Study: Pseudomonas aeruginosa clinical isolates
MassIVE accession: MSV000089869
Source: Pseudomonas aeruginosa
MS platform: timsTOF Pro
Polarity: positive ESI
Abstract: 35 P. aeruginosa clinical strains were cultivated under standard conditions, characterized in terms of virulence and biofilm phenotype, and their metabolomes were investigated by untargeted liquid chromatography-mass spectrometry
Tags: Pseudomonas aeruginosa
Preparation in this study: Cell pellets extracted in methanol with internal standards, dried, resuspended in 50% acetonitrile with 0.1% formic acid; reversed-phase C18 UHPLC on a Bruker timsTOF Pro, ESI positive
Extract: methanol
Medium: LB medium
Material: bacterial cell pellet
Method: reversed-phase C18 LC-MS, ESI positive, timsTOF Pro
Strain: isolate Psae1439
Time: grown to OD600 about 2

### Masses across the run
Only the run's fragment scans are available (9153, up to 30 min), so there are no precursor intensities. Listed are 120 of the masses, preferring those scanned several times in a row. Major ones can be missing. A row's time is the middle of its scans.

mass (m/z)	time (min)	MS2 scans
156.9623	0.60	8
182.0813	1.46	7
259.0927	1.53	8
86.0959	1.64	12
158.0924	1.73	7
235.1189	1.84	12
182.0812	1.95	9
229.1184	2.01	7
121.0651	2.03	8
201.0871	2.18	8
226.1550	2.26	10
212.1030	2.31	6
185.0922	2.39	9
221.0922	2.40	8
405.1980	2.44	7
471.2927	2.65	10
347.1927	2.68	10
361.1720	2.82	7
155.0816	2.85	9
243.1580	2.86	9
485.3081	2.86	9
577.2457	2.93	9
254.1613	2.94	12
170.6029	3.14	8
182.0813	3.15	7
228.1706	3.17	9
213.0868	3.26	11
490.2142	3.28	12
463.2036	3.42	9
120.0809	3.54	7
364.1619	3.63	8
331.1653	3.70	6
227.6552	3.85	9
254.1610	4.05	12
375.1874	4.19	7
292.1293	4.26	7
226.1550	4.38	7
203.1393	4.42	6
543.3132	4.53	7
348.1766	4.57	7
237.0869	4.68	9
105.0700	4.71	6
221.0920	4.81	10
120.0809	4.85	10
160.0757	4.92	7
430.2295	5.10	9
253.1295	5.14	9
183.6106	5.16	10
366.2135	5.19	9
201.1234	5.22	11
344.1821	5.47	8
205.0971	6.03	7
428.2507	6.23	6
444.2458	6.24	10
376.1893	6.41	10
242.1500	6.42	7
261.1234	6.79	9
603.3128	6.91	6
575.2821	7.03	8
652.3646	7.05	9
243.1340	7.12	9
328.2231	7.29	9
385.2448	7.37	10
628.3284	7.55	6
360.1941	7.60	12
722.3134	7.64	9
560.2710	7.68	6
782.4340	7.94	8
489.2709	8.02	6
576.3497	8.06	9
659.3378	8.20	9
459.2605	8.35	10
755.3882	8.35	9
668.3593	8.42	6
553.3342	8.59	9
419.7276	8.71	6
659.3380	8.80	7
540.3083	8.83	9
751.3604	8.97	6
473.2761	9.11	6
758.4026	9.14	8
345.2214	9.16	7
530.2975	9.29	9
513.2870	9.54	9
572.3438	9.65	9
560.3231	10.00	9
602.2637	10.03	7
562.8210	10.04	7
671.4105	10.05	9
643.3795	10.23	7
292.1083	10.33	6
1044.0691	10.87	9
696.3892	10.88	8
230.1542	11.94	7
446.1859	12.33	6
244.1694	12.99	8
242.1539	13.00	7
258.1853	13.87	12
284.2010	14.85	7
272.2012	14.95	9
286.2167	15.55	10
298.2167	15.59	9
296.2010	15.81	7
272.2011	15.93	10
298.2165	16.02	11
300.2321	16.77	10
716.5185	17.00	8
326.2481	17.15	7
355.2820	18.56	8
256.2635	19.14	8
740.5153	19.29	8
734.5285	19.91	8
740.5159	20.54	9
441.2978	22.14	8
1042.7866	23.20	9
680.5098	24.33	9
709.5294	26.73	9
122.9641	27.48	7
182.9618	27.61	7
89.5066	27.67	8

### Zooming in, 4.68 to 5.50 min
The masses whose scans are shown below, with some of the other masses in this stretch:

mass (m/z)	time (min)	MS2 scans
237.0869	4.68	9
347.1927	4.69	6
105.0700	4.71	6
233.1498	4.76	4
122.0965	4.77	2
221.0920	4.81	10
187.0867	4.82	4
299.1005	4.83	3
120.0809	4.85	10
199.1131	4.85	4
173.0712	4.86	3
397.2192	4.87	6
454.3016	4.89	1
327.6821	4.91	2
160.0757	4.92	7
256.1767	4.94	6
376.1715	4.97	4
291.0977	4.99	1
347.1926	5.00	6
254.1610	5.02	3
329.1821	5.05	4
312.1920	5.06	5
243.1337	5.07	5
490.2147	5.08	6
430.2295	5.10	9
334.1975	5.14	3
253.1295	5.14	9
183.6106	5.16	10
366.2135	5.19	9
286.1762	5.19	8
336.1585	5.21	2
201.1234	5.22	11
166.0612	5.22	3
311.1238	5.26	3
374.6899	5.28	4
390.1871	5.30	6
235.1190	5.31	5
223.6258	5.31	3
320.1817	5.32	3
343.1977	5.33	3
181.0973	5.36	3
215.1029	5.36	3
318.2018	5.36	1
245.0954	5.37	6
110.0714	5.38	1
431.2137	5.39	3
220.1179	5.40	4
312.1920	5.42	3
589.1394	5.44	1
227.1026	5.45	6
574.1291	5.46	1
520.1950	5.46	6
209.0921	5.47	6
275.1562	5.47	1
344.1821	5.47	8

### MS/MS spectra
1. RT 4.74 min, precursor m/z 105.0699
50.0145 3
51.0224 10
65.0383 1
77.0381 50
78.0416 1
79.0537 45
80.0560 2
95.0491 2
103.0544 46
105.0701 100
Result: Peaks explained: 79.0537 C6H7+, 77.0381 C6H5+, 51.0224 C4H3+. The ion is C8H9+. Confidence 1.00.

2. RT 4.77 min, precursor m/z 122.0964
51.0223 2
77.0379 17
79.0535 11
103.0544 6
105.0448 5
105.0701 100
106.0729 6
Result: Fragments: 105.0701 C8H9+, 79.0535 C6H7+, 77.0379 C6H5+. Formula only (level 4): ion C8H12N+; adduct uncertain.

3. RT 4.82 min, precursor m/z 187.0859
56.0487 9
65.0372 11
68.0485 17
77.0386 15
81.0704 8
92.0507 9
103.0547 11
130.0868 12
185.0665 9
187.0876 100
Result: The ion is C11H11N2O+. This scan alone may not settle the call.

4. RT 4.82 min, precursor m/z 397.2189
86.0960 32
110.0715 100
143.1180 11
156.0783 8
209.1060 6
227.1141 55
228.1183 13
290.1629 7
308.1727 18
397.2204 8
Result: Assigned product ions: 308.1727 C14H22N5O3+, 227.1141 C9H15N4O3+, 143.1180 C7H15N2O+, 110.0715 C5H8N3+, 86.0960 C5H12N+. C17H29N6O5+; most likely C17H28N6O5 as [M+H]+. No structure assigned. Confidence 0.96.
Candidates for C17H28N6O5 [M+H]+, with the chance of each:
- 12% CC(C)CC(NC(=O)CN)C(=O)NC(Cc1cnc[nH]1)C(=O)NC(C)C(=O)O (in silico)
- 10% CCC(C)C(NC(=O)CN)C(=O)NC(Cc1cnc[nH]1)C(=O)NC(C)C(=O)O (in silico)
- 78% something else

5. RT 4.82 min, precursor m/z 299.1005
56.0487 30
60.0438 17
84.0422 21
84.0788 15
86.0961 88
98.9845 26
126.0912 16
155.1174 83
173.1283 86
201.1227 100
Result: Losses from the precursor: H3PO4 to 201.1227. Assigned ions: 201.1227 C9H17N2O3+, 173.1283 C8H17N2O2+, 86.0961 C5H12N+. C9H20N2O7P+; most likely C9H19N2O7P as [M+H]+. No structure assigned. Confidence 0.89. Class: Carboxylic acids and derivatives.
Candidates for C9H19N2O7P [M+H]+, with the chance of each:
- 7% CC(C)CC(NC(=O)C(N)COP(=O)(O)O)C(=O)O (in silico)
- 4% CCC(C)C(NC(=O)C(N)COP(=O)(O)O)C(=O)O (in silico)
- 89% something else

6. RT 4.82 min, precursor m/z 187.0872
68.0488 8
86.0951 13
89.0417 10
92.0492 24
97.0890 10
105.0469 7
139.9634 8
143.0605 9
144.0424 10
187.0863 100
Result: Ion formula probably C11H11N2O+. This scan alone may not settle the call.

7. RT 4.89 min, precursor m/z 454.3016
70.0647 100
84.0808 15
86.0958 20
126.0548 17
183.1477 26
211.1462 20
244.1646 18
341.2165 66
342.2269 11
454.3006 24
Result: Peaks explained: 342.2269 C18H32NO5+, 244.1646 C11H22N3O3+, 126.0548 C6H8NO2+, 86.0958 C5H12N+, 84.0808 C5H10N+, 70.0647 C4H8N+. C22H40N5O5+; most likely C22H39N5O5 as [M+H]+. No structure assigned. Confidence 0.93. Class: Polypeptides.
Candidates for C22H39N5O5 [M+H]+, with the chance of each:
- 20% CCC(C)C(N)C(=O)N1CCCC1C(=O)N1CCCC1C(=O)NC(CCCCN)C(=O)O (in silico)
- 80% something else

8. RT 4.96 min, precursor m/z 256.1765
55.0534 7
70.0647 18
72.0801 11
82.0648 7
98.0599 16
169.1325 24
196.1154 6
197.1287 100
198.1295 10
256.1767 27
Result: C11H22N5O2+; most likely C11H21N5O2 as [M+H]+. No structure assigned. Confidence 0.95. Class: Carboxylic acids and derivatives.
Candidates for C11H21N5O2 [M+H]+, with the chance of each:
- 19% CC(C)C1NC(=O)C(CCCNC(=N)N)NC1=O (in silico)
- 5% CC1CC(C(N)=O)NC(=O)C1CCCN=C(N)N
- 76% something else

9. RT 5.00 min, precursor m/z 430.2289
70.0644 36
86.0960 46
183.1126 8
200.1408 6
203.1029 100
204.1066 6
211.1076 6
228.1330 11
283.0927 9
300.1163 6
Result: Peaks explained: 283.0927 C12H15N2O6+, 211.1076 C10H15N2O3+, 203.1029 C8H15N2O4+, 183.1126 C9H15N2O2+, 86.0960 C5H12N+, 70.0644 C4H8N+. C18H32N5O7+; most likely C18H31N5O7 as [M+H]+. No structure assigned. Confidence 0.97. Class: Polypeptides.
Candidates for C18H31N5O7 [M+H]+, with the chance of each:
- 14% CCC(C)C(N)C(=O)NC(CC(N)=O)C(=O)N1CCCC1C(=O)NC(CO)C(=O)O (in silico)
- 86% something else

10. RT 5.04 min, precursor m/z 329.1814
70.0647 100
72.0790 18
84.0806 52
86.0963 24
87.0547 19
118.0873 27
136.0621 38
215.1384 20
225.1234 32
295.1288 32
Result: Ion formula probably C14H25N4O5+. This scan alone may not settle the call. Confidence 0.72.
Candidates for C14H24N4O5 [M+H]+, with the chance of each:
- 9% Asn-Pro-Val, CC(C)C(NC(=O)C1CCCN1C(=O)C(N)CC(N)=O)C(=O)O
- 7% CC(C)C(N)C(=O)N1CCCC1C(=O)NCC(=O)NCC(=O)O
- 3% CC(C)C(N)C(=O)NCC(=O)N1CCCC1C(=O)NCC(=O)O
- 81% something else

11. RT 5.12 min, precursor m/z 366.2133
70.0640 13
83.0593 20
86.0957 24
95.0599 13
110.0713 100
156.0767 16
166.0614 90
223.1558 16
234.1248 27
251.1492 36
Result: C17H28N5O4+; most likely C17H27N5O4 as [M+H]+. No structure assigned. Confidence 0.95.
Candidates for C17H27N5O4 [M+H]+, with the chance of each:
- 47% CC(C)CC(N)C(=O)NC(Cc1cnc[nH]1)C(=O)N1CCCC1C(=O)O
- 11% CCC(C)C(N)C(=O)NC(Cc1cnc[nH]1)C(=O)N1CCCC1C(=O)O
- 42% something else

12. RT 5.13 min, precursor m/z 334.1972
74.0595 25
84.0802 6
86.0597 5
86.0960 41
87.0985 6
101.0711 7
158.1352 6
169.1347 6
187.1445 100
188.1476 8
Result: C14H28N3O6+; most likely C14H27N3O6 as [M+H]+. No structure assigned. Confidence 0.95. Class: Polypeptides.
Candidates for C14H27N3O6 [M+H]+, with the chance of each:
- 19% Thr-Leu-Thr, CC(C)CC(NC(=O)C(N)C(C)O)C(=O)NC(C(=O)O)C(C)O
- 11% Thr-Ile-Thr, CCC(C)C(NC(=O)C(N)C(C)O)C(=O)NC(C(=O)O)C(C)O
- 70% something else

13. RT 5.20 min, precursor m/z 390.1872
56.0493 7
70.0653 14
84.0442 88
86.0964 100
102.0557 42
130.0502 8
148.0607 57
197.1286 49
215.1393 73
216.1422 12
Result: Fragments: 215.1393 C10H19N2O3+, 148.0607 C5H10NO4+, 86.0964 C5H12N+, 84.0442 C4H6NO+. [M+H]+ of C16H27N3O8; a weak lead is Glu-Leu-Glu, CC(C)CC(NC(=O)C(N)CCC(=O)O)C(=O)NC(CCC(=O)O)C(=O)O or something close to it. Confidence 0.62. Class: Polypeptides.

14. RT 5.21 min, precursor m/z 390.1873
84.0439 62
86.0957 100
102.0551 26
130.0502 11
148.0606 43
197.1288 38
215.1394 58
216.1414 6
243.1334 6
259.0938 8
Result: Assigned ions: 86.0957 C5H12N+, 84.0439 C4H6NO+. [M+H]+ of C16H27N3O8; a weak lead is Glu-Leu-Glu, CC(C)CC(NC(=O)C(N)CCC(=O)O)C(=O)NC(CCC(=O)O)C(=O)O or something close to it. Confidence 0.63. Class: Polypeptides.

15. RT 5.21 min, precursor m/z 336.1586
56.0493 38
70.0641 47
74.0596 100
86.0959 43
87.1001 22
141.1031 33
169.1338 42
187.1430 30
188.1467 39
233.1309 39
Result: Ion formula probably C13H26N3O5S+. Confidence 0.58.
Candidates for C13H25N3O5S [M+H]+, with the chance of each:
- 14% Thr-Ile-Cys, CCC(C)C(NC(=O)C(N)C(C)O)C(=O)NC(CS)C(=O)O
- 9% Thr-Leu-Cys, CC(C)CC(NC(=O)C(N)C(C)O)C(=O)NC(CS)C(=O)O
- 5% Thr-Cys-Leu, CC(C)CC(NC(=O)C(CS)NC(=O)C(N)C(C)O)C(=O)O
- 72% something else

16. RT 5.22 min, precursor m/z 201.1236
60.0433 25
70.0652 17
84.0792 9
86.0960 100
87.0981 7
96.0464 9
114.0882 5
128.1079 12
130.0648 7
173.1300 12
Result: Losses from the precursor: CO to 173.1300. C9H17N2O3+; most likely C9H16N2O3 as [M+H]+. No structure assigned. This scan alone may not settle the call. Confidence 0.84.

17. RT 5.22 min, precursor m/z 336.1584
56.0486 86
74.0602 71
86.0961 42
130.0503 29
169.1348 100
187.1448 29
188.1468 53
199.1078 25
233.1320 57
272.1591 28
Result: By mass alone: 130.0503 C5H8NO3+, 86.0961 C5H12N+, 74.0602 C3H8NO+. No formula scored well. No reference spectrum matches.

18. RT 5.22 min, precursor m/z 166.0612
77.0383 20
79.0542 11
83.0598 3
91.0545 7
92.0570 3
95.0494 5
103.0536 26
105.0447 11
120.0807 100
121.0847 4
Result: Ion formula probably C7H8N3O2+. Possibly formed in the source. Some main peaks are unassigned, so the spectrum may be mixed.

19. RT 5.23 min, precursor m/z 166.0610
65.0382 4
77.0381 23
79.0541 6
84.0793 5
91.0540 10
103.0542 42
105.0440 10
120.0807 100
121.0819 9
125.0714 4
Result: By mass alone: 103.0542 C8H7+, 91.0540 C7H7+, 77.0381 C6H5+. No formula scored well. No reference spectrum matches.

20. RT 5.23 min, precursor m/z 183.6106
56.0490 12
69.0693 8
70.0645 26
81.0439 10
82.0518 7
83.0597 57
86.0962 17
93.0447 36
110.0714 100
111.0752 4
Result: No formula scored well. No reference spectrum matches.

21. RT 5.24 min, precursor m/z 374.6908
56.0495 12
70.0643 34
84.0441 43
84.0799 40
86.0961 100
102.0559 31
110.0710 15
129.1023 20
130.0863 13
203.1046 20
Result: By mass alone: 130.0863 C6H12NO2+, 129.1023 C6H13N2O+, 110.0710 C5H8N3+, 86.0961 C5H12N+, 84.0441 C4H6NO+. No formula scored well. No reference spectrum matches.

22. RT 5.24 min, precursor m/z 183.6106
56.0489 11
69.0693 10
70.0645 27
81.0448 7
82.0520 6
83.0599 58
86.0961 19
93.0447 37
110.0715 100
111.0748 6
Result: No formula scored well. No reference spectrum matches.

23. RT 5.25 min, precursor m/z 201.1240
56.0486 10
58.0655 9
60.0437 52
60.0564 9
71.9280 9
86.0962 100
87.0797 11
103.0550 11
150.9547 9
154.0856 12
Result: C9H17N2O3+; most likely C9H16N2O3 as [M+H]+. No structure assigned. This scan alone may not settle the call. Confidence 0.78.
Candidates for C9H16N2O3 [M+H]+, with the chance of each:
- 15% CC(C)CC1N=C(O)C(CO)N=C1O
- 85% something else

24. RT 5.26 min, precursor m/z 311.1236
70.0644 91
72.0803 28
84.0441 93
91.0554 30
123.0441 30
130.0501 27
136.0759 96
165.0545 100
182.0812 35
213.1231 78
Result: Assigned ions: 165.0545 C9H9O3+, 136.0759 C8H10NO+, 84.0441 C4H6NO+, 70.0644 C4H8N+. [M+H]+ of C14H18N2O6: Glutamyltyrosine, NC(CCC(=O)NC(Cc1ccc(O)cc1)C(=O)O)C(=O)O. Confidence 0.92. Class: Carboxylic acids and derivatives.
Candidates for C14H18N2O6 [M+H]+, with the chance of each:
- 92% Glutamyltyrosine, NC(CCC(=O)NC(Cc1ccc(O)cc1)C(=O)O)C(=O)O
- 8% something else

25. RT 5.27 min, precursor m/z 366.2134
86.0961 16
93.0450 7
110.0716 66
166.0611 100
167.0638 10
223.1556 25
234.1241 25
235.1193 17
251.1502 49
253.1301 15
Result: [M+H]+ of C17H27N5O4; a weak lead is CC(C)CC(N)C(=O)NC(Cc1cnc[nH]1)C(=O)N1CCCC1C(=O)O or something close to it. Confidence 0.52.
Candidates for C17H27N5O4 [M+H]+, with the chance of each:
- 39% CC(C)CC(N)C(=O)NC(Cc1cnc[nH]1)C(=O)N1CCCC1C(=O)O
- 17% CCC(C)C(N)C(=O)NC(Cc1cnc[nH]1)C(=O)N1CCCC1C(=O)O
- 44% something else

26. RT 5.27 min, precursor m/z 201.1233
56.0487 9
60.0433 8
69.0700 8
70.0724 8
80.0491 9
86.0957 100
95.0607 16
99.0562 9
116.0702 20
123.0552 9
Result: The ion is C9H17N2O3+. Confidence 0.96. Class: Carboxylic acids and derivatives.

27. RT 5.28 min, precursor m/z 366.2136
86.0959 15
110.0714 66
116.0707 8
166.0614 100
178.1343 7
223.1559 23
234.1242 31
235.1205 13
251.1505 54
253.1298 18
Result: [M+H]+ of C17H27N5O4; a weak lead is CC(C)CC(N)C(=O)NC(Cc1cnc[nH]1)C(=O)N1CCCC1C(=O)O or something close to it. Confidence 0.52.
Candidates for C17H27N5O4 [M+H]+, with the chance of each:
- 39% CC(C)CC(N)C(=O)NC(Cc1cnc[nH]1)C(=O)N1CCCC1C(=O)O
- 17% CCC(C)C(N)C(=O)NC(Cc1cnc[nH]1)C(=O)N1CCCC1C(=O)O
- 44% something else

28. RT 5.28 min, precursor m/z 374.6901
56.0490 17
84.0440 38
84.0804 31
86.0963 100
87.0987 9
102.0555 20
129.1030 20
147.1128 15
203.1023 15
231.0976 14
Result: By mass alone: 129.1030 C6H13N2O+, 102.0555 C4H8NO2+, 86.0963 C5H12N+, 84.0804 C5H10N+, 84.0440 C4H6NO+. No formula scored well. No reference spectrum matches.

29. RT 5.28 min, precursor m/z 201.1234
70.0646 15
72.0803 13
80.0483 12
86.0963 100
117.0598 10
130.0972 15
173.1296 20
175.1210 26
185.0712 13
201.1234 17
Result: Losses from the precursor: CO to 173.1296, C5H7NO3 to 72.0803. Fragment formulas: 86.0963 C5H12N+, 72.0803 C4H10N+, 70.0646 C4H8N+. Ion formula probably C9H17N2O3+. Confidence 0.80. Class: Carboxylic acids and derivatives.

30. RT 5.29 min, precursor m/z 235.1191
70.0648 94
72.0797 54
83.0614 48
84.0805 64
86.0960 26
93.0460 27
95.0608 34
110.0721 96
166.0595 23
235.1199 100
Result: Tentatively Cyclo(his-pro), O=C1C(Cc2cnc[nH]2)N=C(O)C2CCCN12 (C11H14N4O2, [M+H]+). Confidence 0.61.
Candidates for C11H14N4O2 [M+H]+, with the chance of each:
- 61% Cyclo(his-pro), O=C1C(Cc2cnc[nH]2)N=C(O)C2CCCN12
- 39% something else

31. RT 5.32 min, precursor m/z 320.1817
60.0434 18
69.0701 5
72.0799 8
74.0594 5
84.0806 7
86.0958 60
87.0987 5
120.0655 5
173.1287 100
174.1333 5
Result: C13H26N3O6+; most likely C13H25N3O6 as [M+H]+. No structure assigned. Confidence 0.97.

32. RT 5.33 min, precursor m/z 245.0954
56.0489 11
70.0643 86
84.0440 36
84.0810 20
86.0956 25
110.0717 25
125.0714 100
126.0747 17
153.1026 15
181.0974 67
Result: Peaks explained: 181.0974 C9H13N2O2+, 125.0714 C6H9N2O+, 86.0956 C5H12N+, 84.0810 C5H10N+, 84.0440 C4H6NO+, 70.0643 C4H8N+. [M+H]+ of C10H16N2O3S; a weak lead is Cyclo(L-Pro-OMet), C[S+]([O-])CCC1NC(=O)C2CCCN2C1=O or something close to it. Confidence 0.59. Class: Carboxylic acids and derivatives.

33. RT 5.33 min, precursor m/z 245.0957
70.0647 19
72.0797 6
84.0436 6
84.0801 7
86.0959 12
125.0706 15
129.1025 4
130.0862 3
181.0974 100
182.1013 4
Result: [M+H]+ of C10H16N2O3S; a weak lead is Cyclo(L-Pro-OMet), C[S+]([O-])CCC1NC(=O)C2CCCN2C1=O or something close to it. Confidence 0.63. Class: Carboxylic acids and derivatives.

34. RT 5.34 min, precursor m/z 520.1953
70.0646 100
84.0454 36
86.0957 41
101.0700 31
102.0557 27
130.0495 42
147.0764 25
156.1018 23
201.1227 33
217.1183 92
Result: Ion formula probably C24H31ClN5O6+. Confidence 0.51.

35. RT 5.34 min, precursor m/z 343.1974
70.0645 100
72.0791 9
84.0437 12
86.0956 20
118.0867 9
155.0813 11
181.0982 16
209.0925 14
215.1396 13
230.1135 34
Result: C15H27N4O5+; most likely C15H26N4O5 as [M+H]+. No structure assigned. Confidence 0.99.

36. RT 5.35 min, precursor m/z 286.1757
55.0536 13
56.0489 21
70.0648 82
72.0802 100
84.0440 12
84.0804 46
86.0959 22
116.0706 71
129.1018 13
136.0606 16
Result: Fragment formulas: 116.0706 C5H10NO2+, 84.0804 C5H10N+, 72.0802 C4H10N+, 70.0648 C4H8N+. C13H24N3O4+; most likely C13H23N3O4 as [M+H]+. No structure assigned. Confidence 0.96. Class: Carboxylic acids and derivatives.

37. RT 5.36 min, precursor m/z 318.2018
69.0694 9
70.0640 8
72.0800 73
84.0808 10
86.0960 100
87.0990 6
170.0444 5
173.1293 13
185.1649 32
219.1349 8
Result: C14H28N3O5+; most likely C14H27N3O5 as [M+H]+. No structure assigned. Confidence 0.94. Class: Polypeptides.
Candidates for C14H27N3O5 [M+H]+, with the chance of each:
- 13% Val-Ile-Ser, CCC(C)C(NC(=O)C(N)C(C)C)C(=O)NC(CO)C(=O)O
- 6% Val-Leu-Ser, CC(C)CC(NC(=O)C(N)C(C)C)C(=O)NC(CO)C(=O)O
- 6% Ile-Val-Ser, CCC(C)C(N)C(=O)NC(C(=O)NC(CO)C(=O)O)C(C)C
- 3% Leu-Val-Ser, CC(C)CC(N)C(=O)NC(C(=O)NC(CO)C(=O)O)C(C)C
- 72% something else

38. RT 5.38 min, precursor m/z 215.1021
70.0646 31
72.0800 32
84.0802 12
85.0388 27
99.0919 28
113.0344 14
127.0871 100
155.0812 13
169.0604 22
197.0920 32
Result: Fragment formulas: 197.0920 C9H13N2O3+, 127.0871 C6H11N2O+, 99.0919 C5H11N2+, 85.0388 C3H5N2O+, 72.0800 C4H10N+, 70.0646 C4H8N+. C9H15N2O4+; most likely C9H14N2O4 as [M+H]+. No structure assigned. Confidence 0.95. Class: Carboxylic acids and derivatives.

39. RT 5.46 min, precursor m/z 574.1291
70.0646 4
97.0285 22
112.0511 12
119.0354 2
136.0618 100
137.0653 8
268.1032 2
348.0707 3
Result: C19H25N7O12P+; most likely C19H24N7O12P as [M+H]+. No structure assigned. Confidence 0.99.
Candidates for C19H24N7O12P [M+H]+, with the chance of each:
- 25% Nc1ncnc2c1ncn2C1OC(CO)C(OP(=O)(O)OCC2OC(n3ccc(=O)[nH]c3=O)C(O)C2O)C1O
- 17% Uridylyladenosine, Nc1ncnc2c1ncn2C1OC(COP(=O)(O)OC2C(CO)OC(n3ccc(=O)[nH]c3=O)C2O)C(O)C1O
- 58% something else

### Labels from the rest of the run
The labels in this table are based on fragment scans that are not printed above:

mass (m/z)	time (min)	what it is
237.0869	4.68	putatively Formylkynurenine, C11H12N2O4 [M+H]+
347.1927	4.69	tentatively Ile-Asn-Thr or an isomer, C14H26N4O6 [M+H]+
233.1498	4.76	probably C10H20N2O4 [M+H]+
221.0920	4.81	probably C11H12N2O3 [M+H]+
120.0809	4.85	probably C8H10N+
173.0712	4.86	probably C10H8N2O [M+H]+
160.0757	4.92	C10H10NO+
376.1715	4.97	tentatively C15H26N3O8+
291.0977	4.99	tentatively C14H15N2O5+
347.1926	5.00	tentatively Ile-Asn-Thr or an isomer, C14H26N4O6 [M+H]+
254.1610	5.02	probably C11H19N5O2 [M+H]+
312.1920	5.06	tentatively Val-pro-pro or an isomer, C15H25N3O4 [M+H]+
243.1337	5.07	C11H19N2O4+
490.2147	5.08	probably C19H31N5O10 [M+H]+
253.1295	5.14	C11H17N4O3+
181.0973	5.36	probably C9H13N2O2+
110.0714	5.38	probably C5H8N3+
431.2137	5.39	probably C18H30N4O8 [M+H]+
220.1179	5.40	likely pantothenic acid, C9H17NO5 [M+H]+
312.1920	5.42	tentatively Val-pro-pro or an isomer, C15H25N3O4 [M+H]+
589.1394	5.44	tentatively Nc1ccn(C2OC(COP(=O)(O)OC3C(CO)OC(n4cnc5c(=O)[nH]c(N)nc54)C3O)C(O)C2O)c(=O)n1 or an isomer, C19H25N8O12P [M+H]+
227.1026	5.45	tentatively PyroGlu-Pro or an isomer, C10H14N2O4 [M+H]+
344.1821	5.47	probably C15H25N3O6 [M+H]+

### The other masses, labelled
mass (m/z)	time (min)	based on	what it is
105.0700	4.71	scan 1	C8H9+
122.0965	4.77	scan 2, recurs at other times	C8H12N+ (perhaps background, or a peak's tail)
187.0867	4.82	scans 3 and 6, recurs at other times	probably C11H11N2O+ (perhaps background, or a peak's tail)
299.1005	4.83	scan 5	probably C9H19N2O7P [M+H]+
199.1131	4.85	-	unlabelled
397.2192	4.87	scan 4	probably C17H28N6O5 [M+H]+
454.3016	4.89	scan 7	probably C22H39N5O5 [M+H]+
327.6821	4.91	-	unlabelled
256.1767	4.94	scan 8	probably C11H21N5O2 [M+H]+
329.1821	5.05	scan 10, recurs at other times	tentatively C14H25N4O5+ (perhaps background, or a peak's tail)
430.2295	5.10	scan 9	probably C18H31N5O7 [M+H]+
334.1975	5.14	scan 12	probably C14H27N3O6 [M+H]+
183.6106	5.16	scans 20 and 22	unlabelled
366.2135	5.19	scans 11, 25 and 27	tentatively CC(C)CC(N)C(=O)NC(Cc1cnc[nH]1)C(=O)N1CCCC1C(=O)O or an isomer, C17H27N5O4 [M+H]+
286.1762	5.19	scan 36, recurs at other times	probably C13H23N3O4 [M+H]+ (perhaps background, or a peak's tail)
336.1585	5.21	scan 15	tentatively C13H26N3O5S+
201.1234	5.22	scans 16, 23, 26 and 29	probably C9H16N2O3 [M+H]+
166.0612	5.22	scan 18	tentatively C7H8N3O2+ (the spectrum may be mixed)
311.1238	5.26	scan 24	Glutamyltyrosine, C14H18N2O6 [M+H]+
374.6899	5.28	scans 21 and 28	unlabelled
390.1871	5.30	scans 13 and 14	tentatively Glu-Leu-Glu or an isomer, C16H27N3O8 [M+H]+
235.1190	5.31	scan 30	tentatively Cyclo(his-pro), C11H14N4O2 [M+H]+
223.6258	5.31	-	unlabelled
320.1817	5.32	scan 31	probably C13H25N3O6 [M+H]+
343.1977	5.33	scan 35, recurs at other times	probably C15H26N4O5 [M+H]+ (perhaps background, or a peak's tail)
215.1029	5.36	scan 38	probably C9H14N2O4 [M+H]+
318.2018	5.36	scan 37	probably C14H27N3O5 [M+H]+
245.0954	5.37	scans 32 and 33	tentatively Cyclo(L-Pro-OMet) or an isomer, C10H16N2O3S [M+H]+
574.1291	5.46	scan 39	probably C19H24N7O12P [M+H]+
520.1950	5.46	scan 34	tentatively C24H31ClN5O6+
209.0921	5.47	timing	probably [M+H-H2O]+ of the molecule that gives 227.1026 (tentatively PyroGlu-Pro or an isomer)
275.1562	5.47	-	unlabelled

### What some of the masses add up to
- At 5.45 min, 2 masses probably come from one molecule, tentatively PyroGlu-Pro or an isomer (C10H14N2O4): 227.1026 [M+H]+ and 209.0921 [M+H-H2O]+.